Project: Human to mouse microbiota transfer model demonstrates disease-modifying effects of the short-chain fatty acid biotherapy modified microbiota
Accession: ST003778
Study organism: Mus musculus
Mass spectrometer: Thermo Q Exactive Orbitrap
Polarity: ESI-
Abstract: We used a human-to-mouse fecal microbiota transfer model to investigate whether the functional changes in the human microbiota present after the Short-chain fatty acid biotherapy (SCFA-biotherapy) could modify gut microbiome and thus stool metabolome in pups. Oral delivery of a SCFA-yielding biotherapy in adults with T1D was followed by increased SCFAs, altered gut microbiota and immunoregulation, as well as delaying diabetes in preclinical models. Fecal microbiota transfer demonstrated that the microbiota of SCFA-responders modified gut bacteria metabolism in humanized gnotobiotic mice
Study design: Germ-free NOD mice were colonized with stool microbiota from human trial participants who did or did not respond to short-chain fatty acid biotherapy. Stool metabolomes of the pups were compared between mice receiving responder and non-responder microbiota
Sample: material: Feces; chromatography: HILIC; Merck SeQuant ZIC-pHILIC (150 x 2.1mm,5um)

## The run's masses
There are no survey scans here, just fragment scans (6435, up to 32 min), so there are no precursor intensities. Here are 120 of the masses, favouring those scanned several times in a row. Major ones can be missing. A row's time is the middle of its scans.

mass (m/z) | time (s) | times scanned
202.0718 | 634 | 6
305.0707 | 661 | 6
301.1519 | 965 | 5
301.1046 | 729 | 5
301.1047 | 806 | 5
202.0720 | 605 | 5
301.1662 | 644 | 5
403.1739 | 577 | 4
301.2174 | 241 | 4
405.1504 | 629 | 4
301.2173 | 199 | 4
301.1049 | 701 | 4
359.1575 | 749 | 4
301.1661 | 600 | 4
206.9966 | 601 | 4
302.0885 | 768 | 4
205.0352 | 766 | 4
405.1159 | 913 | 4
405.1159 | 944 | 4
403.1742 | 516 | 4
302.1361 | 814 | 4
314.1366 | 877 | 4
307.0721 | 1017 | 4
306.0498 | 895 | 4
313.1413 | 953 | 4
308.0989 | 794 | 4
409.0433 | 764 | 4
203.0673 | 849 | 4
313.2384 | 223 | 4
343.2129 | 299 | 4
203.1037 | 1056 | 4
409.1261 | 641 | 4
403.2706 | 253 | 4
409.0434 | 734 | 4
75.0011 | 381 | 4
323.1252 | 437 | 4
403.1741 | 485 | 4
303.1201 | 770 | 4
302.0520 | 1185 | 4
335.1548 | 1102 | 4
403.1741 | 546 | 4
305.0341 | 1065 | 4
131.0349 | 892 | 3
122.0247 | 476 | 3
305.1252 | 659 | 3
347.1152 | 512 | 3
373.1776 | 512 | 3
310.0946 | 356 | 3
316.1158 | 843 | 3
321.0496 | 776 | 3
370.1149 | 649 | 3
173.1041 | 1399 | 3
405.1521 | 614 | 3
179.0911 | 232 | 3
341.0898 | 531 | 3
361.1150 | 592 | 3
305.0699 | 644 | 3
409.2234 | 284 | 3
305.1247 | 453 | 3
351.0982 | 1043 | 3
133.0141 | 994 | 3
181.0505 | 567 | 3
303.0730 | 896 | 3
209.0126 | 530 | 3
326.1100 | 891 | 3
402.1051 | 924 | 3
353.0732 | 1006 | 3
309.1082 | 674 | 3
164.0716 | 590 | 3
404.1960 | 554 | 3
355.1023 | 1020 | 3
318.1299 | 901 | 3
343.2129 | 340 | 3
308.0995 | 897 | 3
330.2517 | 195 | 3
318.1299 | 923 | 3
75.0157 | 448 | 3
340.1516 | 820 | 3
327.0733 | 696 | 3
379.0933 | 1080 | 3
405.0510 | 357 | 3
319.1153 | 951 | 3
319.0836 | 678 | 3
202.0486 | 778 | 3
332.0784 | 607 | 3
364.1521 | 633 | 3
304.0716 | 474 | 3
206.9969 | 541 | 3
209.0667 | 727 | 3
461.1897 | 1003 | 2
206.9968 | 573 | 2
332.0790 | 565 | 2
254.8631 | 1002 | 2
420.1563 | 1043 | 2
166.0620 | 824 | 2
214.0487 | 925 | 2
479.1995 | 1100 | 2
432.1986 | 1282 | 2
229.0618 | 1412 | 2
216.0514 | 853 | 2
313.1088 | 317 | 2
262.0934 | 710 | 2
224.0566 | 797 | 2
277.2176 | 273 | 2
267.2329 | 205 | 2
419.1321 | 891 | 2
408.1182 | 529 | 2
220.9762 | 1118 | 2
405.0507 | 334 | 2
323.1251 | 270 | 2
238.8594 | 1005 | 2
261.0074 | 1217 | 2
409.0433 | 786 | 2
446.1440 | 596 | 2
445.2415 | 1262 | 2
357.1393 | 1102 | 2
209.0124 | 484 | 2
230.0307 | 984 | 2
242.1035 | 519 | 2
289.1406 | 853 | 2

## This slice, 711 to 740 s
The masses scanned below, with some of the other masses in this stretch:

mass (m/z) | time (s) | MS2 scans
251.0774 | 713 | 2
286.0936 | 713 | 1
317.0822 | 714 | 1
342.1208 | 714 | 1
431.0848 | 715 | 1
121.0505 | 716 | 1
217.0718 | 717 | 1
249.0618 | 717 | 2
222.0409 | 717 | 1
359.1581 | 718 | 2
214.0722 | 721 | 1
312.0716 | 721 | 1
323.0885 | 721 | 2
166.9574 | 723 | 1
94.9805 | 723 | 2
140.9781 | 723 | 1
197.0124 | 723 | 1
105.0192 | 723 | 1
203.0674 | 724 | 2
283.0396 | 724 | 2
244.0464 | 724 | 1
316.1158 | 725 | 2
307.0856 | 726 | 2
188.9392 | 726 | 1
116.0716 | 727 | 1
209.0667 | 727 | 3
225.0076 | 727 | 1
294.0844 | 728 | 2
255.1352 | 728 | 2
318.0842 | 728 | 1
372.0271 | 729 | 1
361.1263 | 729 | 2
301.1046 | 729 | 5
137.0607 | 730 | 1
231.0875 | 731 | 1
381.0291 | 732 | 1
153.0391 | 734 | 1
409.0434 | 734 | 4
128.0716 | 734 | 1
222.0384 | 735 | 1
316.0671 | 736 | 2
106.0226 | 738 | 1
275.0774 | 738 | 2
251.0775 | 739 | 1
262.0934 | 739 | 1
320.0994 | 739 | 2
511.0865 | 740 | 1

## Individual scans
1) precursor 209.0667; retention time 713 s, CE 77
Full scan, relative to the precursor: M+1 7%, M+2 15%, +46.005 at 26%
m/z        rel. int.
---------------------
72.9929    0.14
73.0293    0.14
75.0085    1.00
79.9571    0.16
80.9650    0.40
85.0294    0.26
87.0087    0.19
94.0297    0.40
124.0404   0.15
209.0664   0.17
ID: Ion C7H13O7-, likely [M-H]- of C7H14O7; structure open.
Peak assignments: 72.9929 C2HO3- loss of C5H12O4; 73.0293 C3H5O2- loss of C4H8O5; 75.0085 C2H3O3- loss of C5H10O4; 85.0294 C4H5O2- loss of C3H8O5; 87.0087 C3H3O3- loss of C4H10O4; 209.0664 precursor

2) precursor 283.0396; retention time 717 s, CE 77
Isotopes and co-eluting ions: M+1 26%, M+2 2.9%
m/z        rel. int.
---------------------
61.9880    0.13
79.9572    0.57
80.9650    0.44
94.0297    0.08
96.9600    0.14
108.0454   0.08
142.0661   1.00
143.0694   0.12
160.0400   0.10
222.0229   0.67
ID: Formula candidates: C11H11N2O5S- 0.72. Under C11H11N2O5S-: assigned ions: 222.0229 C10H8NO3S-, 160.0400 C9H6NO2-, 142.0661 C10H8N-, 108.0454 C6H6NO-, 96.9600 HO4S-, 94.0297 C5H4NO-, 80.9650 HO3S-.

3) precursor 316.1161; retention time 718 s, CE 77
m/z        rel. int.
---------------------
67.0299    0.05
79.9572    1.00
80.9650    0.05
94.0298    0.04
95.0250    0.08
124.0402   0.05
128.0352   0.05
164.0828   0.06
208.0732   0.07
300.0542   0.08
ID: Small ions: 128.0352 C5H6NO3-, 95.0250 C4H3N2O-, 67.0299 C3H3N2-. The spectrum may be mixed.

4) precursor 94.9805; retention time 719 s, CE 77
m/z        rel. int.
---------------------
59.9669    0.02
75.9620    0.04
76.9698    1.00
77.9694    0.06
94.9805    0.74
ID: Likely inorganic or metal-containing ion. This scan alone may not settle the call.

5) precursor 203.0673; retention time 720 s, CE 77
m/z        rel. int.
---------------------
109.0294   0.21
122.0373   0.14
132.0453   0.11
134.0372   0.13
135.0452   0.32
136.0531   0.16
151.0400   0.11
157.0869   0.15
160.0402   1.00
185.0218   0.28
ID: Tentative composition C7H11N2O5-. This spectrum alone may not be enough to confirm it. Much of the strong signal is not assigned to this ion. The spectrum may be mixed.

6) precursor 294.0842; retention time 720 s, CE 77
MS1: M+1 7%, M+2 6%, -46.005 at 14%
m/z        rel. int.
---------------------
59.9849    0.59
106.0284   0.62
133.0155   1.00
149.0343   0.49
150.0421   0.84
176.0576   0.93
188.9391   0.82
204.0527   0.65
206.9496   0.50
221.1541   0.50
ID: The ion is C11H12N5O5-.
Peak assignments: 106.0284 C4H2N4-•; 149.0343 C5H3N5O-•; 150.0421 C5H4N5O- loss of C6H8O4; 176.0576 C7H6N5O- loss of C4H6O4; 204.0527 C8H6N5O2- loss of C3H6O3

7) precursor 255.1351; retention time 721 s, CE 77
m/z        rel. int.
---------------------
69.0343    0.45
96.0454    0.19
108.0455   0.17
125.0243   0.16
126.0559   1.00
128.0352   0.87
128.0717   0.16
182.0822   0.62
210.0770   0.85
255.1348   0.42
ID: Formula candidates: C12H19N2O4- 0.76. If right, neutral C12H20N2O4, [M-H]-. Under C12H19N2O4-: fragments: 210.0770 C10H12NO4-, 182.0822 C9H12NO3-, 128.0717 C6H10NO2-, 128.0352 C5H6NO3-, 126.0559 C6H8NO2-, 125.0243 C6H5O3-, 108.0455 C6H6NO-, 96.0454 C5H6NO-, 69.0343 C4H5O-. Neutral losses: C2H7N to 210.0770. The spectrum may be mixed.

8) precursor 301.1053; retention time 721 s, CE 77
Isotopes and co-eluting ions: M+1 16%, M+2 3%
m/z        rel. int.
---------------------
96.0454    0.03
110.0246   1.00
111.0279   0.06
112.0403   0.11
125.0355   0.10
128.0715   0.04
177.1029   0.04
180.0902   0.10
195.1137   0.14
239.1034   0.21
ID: Ion C12H17N2O7-, likely [M-H]- of C12H18N2O7; structure open.
Peak assignments: 110.0246 C5H4NO2- loss of C7H13NO5; 112.0403 C5H6NO2- loss of C7H11NO5; 125.0355 C5H5N2O2- loss of C7H12O5; 195.1137 C10H15N2O2- loss of C2H2O5; 239.1034 C11H15N2O4- loss of CH2O3
Ranked candidates for C12H18N2O7 [M-H]-: NC(CCCCN1C(=O)CC(O)(CC(=O)O)C1=O)C(=O)O: 18%; NCCCCC1OC(=O)CC2(O)CC(=O)OC1(N)OC2=O: 3%; other: 79%

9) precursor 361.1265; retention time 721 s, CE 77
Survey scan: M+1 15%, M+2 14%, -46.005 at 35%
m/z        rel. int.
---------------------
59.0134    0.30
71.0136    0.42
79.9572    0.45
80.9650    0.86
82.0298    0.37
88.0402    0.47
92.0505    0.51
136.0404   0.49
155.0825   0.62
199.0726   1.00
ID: Formula candidates: C15H25N2O4S2- 0.36. Neutral losses: C6H10O5 to 199.0726. Small ions: 155.0825 C7H11N2O2-, 92.0505 C6H6N-, 88.0402 C3H6NO2-, 82.0298 C4H4NO-, 71.0136 C3H3O2-, 59.0134 C2H3O2-.

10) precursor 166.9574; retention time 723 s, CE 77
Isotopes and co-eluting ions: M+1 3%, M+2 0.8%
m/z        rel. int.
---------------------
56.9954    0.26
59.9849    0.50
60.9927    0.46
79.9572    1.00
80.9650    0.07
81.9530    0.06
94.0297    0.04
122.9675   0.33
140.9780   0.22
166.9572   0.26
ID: Likely inorganic or metal-containing ion.

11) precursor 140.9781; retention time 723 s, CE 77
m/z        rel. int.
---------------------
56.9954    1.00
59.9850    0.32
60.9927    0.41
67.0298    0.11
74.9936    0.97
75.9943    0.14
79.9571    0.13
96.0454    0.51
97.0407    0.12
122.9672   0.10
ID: Unknown.

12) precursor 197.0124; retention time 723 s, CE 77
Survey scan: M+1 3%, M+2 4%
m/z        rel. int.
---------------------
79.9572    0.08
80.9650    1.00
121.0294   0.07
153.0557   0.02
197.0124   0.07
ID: Ion C5H9O6S-, likely [M-H]- of C5H10O6S; structure open.
Peak assignments: 80.9650 HO3S- loss of C5H8O3; 197.0124 precursor
Ranked candidates for C5H10O6S [M-H]-: 2-hydroxy-5-sulfopentanoic acid, O=C(O)C(O)CCCS(=O)(=O)O: 9%; 5-hydroxy-3-sulfopentanoic acid, O=C(O)CC(CCO)S(=O)(=O)O: 4%; 3-hydroxy-4-methoxy-4-oxobutane-1-sulfonic acid, COC(=O)C(O)CCS(=O)(=O)O: 3%; O=C(O)CCCC(O)S(=O)(=O)O (in silico): 3%; other: 81%

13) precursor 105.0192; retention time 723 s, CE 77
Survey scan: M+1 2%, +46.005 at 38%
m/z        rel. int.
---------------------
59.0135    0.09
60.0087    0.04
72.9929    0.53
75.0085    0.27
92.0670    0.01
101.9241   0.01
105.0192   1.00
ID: The ion is C3H5O4-.
Peak assignments: 59.0135 C2H3O2- loss of CH2O2; 72.9929 C2HO3- loss of CH4O; 75.0085 C2H3O3- loss of CH2O; 105.0192 precursor

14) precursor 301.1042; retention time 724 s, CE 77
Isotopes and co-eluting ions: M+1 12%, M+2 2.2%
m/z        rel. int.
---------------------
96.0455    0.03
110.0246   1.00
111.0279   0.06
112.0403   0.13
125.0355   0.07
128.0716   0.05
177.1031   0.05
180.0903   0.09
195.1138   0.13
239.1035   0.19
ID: Tentative composition C12H17N2O7-.
Peak assignments: 110.0246 C5H4NO2- loss of C7H13NO5; 112.0403 C5H6NO2- loss of C7H11NO5; 125.0355 C5H5N2O2- loss of C7H12O5; 128.0716 C6H10NO2- loss of C6H7NO5; 177.1031 C10H13N2O- loss of C2H4O6; 195.1138 C10H15N2O2- loss of C2H2O5; 239.1035 C11H15N2O4- loss of CH2O3

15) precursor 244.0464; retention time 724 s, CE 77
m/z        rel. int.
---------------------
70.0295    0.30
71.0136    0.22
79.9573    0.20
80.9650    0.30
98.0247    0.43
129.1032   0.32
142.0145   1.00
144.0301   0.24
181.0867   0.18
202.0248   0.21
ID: Tentative composition C9H10NO7-. The spectrum may be mixed.
Peak assignments: 70.0295 C3H4NO- loss of C6H6O6; 71.0136 C3H3O2- loss of C6H7NO5; 98.0247 C4H4NO2- loss of C5H6O5; 142.0145 C5H4NO4- loss of C4H6O3; 144.0301 C5H6NO4- loss of C4H4O3
Ranked candidates for C9H11NO7 [M-H]-: Minimycin, O=c1[nH]c(=O)c(C2OC(CO)C(O)C2O)co1: 18%; C=C(CC(=O)O)C(=O)NC=C(CC(=O)O)OO: 7%; C=C(CC(=O)NC=C(CC(=O)O)OO)C(=O)O: 5%; other: 70%

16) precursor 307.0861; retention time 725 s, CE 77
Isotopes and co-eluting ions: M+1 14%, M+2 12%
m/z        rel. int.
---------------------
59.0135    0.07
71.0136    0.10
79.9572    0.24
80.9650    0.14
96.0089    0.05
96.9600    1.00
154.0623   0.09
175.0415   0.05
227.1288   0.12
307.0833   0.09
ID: Ion C12H19O7S-, likely [M-H]- of C12H20O7S; structure open.
Peak assignments: 59.0135 C2H3O2-; 71.0136 C3H3O2-; 80.9650 HO3S-; 96.9600 HO4S-; 227.1288 C12H19O4- loss of SO3; 307.0833 precursor

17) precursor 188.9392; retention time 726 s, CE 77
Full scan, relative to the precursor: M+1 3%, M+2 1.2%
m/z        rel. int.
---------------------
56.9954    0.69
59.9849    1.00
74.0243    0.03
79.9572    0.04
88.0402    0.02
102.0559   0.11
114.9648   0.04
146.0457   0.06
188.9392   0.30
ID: Unassigned.

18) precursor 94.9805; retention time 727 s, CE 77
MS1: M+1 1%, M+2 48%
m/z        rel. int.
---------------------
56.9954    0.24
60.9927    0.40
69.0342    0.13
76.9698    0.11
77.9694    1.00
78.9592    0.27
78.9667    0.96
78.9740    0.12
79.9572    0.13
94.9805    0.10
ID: Likely inorganic or metal-containing ion.

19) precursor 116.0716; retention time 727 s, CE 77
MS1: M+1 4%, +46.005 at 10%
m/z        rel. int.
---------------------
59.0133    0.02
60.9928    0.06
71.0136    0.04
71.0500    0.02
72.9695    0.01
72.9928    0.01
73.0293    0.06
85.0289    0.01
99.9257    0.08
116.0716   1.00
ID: Ion C5H10NO2-, likely [M-H]- of C5H11NO2; structure open.

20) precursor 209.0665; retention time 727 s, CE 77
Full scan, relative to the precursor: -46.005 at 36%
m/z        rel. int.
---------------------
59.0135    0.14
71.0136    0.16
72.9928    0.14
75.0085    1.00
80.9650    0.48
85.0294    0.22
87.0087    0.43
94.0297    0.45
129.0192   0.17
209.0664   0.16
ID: The ion is C7H13O7-.
Peak assignments: 59.0135 C2H3O2- loss of C5H10O5; 71.0136 C3H3O2- loss of C4H10O5; 72.9928 C2HO3- loss of C5H12O4; 75.0085 C2H3O3- loss of C5H10O4; 85.0294 C4H5O2- loss of C3H8O5; 87.0087 C3H3O3- loss of C4H10O4; 129.0192 C5H5O4-; 209.0664 precursor

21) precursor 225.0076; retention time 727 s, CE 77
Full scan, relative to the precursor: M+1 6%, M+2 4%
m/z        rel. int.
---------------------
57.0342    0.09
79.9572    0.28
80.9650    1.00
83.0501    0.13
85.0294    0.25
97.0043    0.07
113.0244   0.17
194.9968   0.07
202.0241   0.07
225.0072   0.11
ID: Ion C6H9O7S-, likely [M-H]- of C6H10O7S; structure open.
Peak assignments: 57.0342 C3H5O- loss of C3H4O6S; 80.9650 HO3S- loss of C6H8O4; 83.0501 C5H7O- loss of CH2O6S; 85.0294 C4H5O2- loss of C2H4O5S; 113.0244 C5H5O3- loss of CH4O4S; 194.9968 C5H7O6S- loss of CH2O; 225.0072 precursor

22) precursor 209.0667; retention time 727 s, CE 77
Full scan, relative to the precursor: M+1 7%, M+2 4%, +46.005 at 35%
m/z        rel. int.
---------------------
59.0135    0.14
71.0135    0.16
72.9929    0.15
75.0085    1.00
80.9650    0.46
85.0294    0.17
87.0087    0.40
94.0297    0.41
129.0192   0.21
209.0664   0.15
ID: Ion C7H13O7-, likely [M-H]- of C7H14O7; structure open.
Peak assignments: 59.0135 C2H3O2- loss of C5H10O5; 71.0135 C3H3O2- loss of C4H10O5; 72.9929 C2HO3- loss of C5H12O4; 75.0085 C2H3O3- loss of C5H10O4; 85.0294 C4H5O2- loss of C3H8O5; 87.0087 C3H3O3- loss of C4H10O4; 129.0192 C5H5O4-; 209.0664 precursor

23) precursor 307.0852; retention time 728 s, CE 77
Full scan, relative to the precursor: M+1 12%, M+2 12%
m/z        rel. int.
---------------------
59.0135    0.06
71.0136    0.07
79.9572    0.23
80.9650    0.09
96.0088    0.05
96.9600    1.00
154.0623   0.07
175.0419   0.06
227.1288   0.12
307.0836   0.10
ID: Ion C12H19O7S-, likely [M-H]- of C12H20O7S; structure open.
Peak assignments: 59.0135 C2H3O2-; 71.0136 C3H3O2-; 80.9650 HO3S-; 96.9600 HO4S-; 227.1288 C12H19O4- loss of SO3; 307.0836 precursor

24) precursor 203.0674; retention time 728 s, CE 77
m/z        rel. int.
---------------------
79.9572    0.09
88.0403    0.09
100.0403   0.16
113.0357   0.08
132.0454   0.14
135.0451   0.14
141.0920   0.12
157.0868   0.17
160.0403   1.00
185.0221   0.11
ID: Small ions: 113.0357 C4H5N2O2-, 100.0403 C4H6NO2-, 88.0403 C3H6NO2-. The spectrum may be mixed.

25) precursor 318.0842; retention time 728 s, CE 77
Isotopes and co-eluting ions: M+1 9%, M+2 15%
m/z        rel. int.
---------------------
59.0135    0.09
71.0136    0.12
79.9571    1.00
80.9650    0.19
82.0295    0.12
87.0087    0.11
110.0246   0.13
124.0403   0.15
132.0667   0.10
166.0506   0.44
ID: Formula candidates: C13H20NO4S2- 0.73. If right, neutral C13H21NO4S2, [M-H]-. Under C13H20NO4S2-: fragments: 166.0506 C8H8NO3-, 132.0667 C5H10NO3-, 124.0403 C6H6NO2-, 110.0246 C5H4NO2-, 87.0087 C3H3O3-, 82.0295 C4H4NO-, 80.9650 HO3S-, 71.0136 C3H3O2-, 59.0135 C2H3O2-.

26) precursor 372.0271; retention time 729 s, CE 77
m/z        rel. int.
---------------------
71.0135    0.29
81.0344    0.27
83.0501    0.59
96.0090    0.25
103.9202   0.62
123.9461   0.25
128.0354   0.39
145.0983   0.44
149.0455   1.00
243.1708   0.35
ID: Small ions: 149.0455 C5H9O5-, 145.0983 C6H13N2O2-, 128.0354 C5H6NO3-, 96.0090 C4H2NO2-, 83.0501 C5H7O-, 81.0344 C5H5O-, 71.0135 C3H3O2-. The spectrum may be mixed.

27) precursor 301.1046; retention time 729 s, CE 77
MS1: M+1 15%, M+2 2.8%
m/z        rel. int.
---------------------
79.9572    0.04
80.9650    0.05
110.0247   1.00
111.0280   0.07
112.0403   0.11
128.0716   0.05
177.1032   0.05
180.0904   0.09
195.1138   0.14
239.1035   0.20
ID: Ion C12H17N2O7-, likely [M-H]- of C12H18N2O7; structure open.
Peak assignments: 110.0247 C5H4NO2- loss of C7H13NO5; 112.0403 C5H6NO2- loss of C7H11NO5; 128.0716 C6H10NO2- loss of C6H7NO5; 177.1032 C10H13N2O- loss of C2H4O6; 195.1138 C10H15N2O2- loss of C2H2O5; 239.1035 C11H15N2O4- loss of CH2O3
Ranked candidates for C12H18N2O7 [M-H]-: NC(CCCCN1C(=O)CC(O)(CC(=O)O)C1=O)C(=O)O: 18%; NCCCCC1OC(=O)CC2(O)CC(=O)OC1(N)OC2=O: 3%; other: 79%

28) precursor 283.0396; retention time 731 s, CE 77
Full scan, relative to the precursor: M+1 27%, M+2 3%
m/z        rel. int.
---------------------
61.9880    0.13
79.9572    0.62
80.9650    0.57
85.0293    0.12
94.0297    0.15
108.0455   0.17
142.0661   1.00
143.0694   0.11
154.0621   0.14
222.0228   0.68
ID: Formula candidates: C11H11N2O5S- 0.76. Under C11H11N2O5S-: fragments: 222.0228 C10H8NO3S-, 142.0661 C10H8N-, 108.0455 C6H6NO-, 94.0297 C5H4NO-, 85.0293 C4H5O2-, 80.9650 HO3S-.

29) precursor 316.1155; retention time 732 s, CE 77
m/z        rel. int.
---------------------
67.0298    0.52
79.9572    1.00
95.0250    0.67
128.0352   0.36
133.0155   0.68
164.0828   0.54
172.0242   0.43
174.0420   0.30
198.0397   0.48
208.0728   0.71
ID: Small ions: 174.0420 C7H4N5O-, 128.0352 C5H6NO3-, 95.0250 C4H3N2O-, 67.0298 C3H3N2-. The spectrum may be mixed.

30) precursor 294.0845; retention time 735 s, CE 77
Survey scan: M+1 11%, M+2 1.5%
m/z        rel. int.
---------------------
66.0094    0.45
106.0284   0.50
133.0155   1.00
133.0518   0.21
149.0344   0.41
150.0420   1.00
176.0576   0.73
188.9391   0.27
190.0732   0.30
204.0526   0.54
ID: Ion C11H12N5O5-, likely [M-H]- of C11H13N5O5; structure open.
Peak assignments: 106.0284 C4H2N4-•; 133.0518 C6H5N4- loss of C5H7NO5; 149.0344 C5H3N5O-•; 150.0420 C5H4N5O- loss of C6H8O4; 176.0576 C7H6N5O- loss of C4H6O4; 190.0732 C8H8N5O- loss of C3H4O4; 204.0526 C8H6N5O2- loss of C3H6O3

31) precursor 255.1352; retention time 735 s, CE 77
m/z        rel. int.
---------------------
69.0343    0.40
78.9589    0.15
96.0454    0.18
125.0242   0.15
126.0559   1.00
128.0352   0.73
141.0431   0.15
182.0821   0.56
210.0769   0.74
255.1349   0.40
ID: Formula candidates: C12H19N2O4- 0.76. If right, neutral C12H20N2O4, [M-H]-. Under C12H19N2O4-: fragment formulas: 210.0769 C10H12NO4-, 182.0821 C9H12NO3-, 128.0352 C5H6NO3-, 126.0559 C6H8NO2-, 125.0242 C6H5O3-, 96.0454 C5H6NO-, 69.0343 C4H5O-. Neutral losses: C2H7N to 210.0769. The spectrum may be mixed.

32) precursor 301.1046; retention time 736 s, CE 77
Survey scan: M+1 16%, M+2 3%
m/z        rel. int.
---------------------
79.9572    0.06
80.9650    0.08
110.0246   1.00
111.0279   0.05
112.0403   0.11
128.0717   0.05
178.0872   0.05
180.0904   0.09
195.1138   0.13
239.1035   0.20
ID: Ion C12H17N2O7-, likely [M-H]- of C12H18N2O7; structure open.
Peak assignments: 110.0246 C5H4NO2- loss of C7H13NO5; 112.0403 C5H6NO2- loss of C7H11NO5; 128.0717 C6H10NO2- loss of C6H7NO5; 178.0872 C10H12NO2- loss of C2H5NO5; 195.1138 C10H15N2O2- loss of C2H2O5; 239.1035 C11H15N2O4- loss of CH2O3
Ranked candidates for C12H18N2O7 [M-H]-: NC(CCCCN1C(=O)CC(O)(CC(=O)O)C1=O)C(=O)O: 18%; NCCCCC1OC(=O)CC2(O)CC(=O)OC1(N)OC2=O: 3%; other: 79%

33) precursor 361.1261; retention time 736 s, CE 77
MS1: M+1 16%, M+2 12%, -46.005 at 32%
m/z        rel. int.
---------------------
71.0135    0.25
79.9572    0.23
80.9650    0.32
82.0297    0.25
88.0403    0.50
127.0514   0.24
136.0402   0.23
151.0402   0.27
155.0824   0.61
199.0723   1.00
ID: Formula candidates: C15H25N2O4S2- 0.76; C15H17N6O5- 0.15. Under C15H25N2O4S2-: peaks explained: 199.0723 C8H11N2O4-, 155.0824 C7H11N2O2-, 151.0402 C8H7O3-, 136.0402 C7H6NO2-, 127.0514 C5H7N2O2-, 88.0403 C3H6NO2-, 82.0297 C4H4NO-, 80.9650 HO3S-, 71.0135 C3H3O2-.

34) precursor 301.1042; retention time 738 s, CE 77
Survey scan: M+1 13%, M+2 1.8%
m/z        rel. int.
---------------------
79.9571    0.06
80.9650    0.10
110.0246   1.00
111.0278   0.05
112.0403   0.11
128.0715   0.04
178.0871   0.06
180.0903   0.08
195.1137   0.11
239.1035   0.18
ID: Ion C12H17N2O7-, likely [M-H]- of C12H18N2O7; structure open.
Peak assignments: 110.0246 C5H4NO2- loss of C7H13NO5; 112.0403 C5H6NO2- loss of C7H11NO5; 128.0715 C6H10NO2- loss of C6H7NO5; 178.0871 C10H12NO2- loss of C2H5NO5; 195.1137 C10H15N2O2- loss of C2H2O5; 239.1035 C11H15N2O4- loss of CH2O3
Ranked candidates for C12H18N2O7 [M-H]-: NC(CCCCN1C(=O)CC(O)(CC(=O)O)C1=O)C(=O)O: 18%; NCCCCC1OC(=O)CC2(O)CC(=O)OC1(N)OC2=O: 3%; other: 79%

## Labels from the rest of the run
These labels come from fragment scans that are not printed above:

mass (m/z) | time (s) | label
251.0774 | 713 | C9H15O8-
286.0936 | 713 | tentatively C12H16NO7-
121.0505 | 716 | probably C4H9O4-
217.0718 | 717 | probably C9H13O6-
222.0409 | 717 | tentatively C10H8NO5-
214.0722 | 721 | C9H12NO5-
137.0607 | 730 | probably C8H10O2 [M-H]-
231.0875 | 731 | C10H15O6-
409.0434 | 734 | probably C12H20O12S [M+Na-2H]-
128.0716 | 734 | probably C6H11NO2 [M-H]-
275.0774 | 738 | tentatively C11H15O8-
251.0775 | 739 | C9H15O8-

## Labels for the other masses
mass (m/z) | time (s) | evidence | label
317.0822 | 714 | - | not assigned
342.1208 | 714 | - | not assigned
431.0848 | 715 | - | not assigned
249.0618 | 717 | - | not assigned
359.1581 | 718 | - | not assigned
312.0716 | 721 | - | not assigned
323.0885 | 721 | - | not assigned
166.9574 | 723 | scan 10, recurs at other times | probably an inorganic or metal-containing ion (perhaps background, or a peak's tail)
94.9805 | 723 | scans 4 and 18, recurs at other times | probably an inorganic or metal-containing ion (perhaps background, or a peak's tail)
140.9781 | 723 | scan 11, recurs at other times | not assigned (perhaps background, or a peak's tail)
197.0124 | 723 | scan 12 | probably C5H10O6S [M-H]-
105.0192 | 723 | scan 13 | C3H5O4-
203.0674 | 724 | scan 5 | tentatively C7H11N2O5- (the spectrum may be mixed)
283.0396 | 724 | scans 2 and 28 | not assigned
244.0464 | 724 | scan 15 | tentatively C9H10NO7- (the spectrum may be mixed)
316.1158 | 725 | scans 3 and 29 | not assigned
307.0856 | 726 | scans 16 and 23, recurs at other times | probably C12H20O7S [M-H]- (perhaps background, or a peak's tail)
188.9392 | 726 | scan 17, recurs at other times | not assigned (perhaps background, or a peak's tail)
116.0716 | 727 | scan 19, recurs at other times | probably C5H11NO2 [M-H]- (perhaps background, or a peak's tail)
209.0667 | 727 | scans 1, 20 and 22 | probably C7H14O7 [M-H]-
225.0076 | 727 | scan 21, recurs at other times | probably C6H10O7S [M-H]- (perhaps background, or a peak's tail)
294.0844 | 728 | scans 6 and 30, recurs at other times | probably C11H13N5O5 [M-H]- (perhaps background, or a peak's tail)
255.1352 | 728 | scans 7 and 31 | not assigned
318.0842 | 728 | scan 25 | not assigned
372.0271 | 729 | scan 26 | not assigned
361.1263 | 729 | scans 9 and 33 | not assigned
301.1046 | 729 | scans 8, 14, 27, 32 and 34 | probably C12H18N2O7 [M-H]-
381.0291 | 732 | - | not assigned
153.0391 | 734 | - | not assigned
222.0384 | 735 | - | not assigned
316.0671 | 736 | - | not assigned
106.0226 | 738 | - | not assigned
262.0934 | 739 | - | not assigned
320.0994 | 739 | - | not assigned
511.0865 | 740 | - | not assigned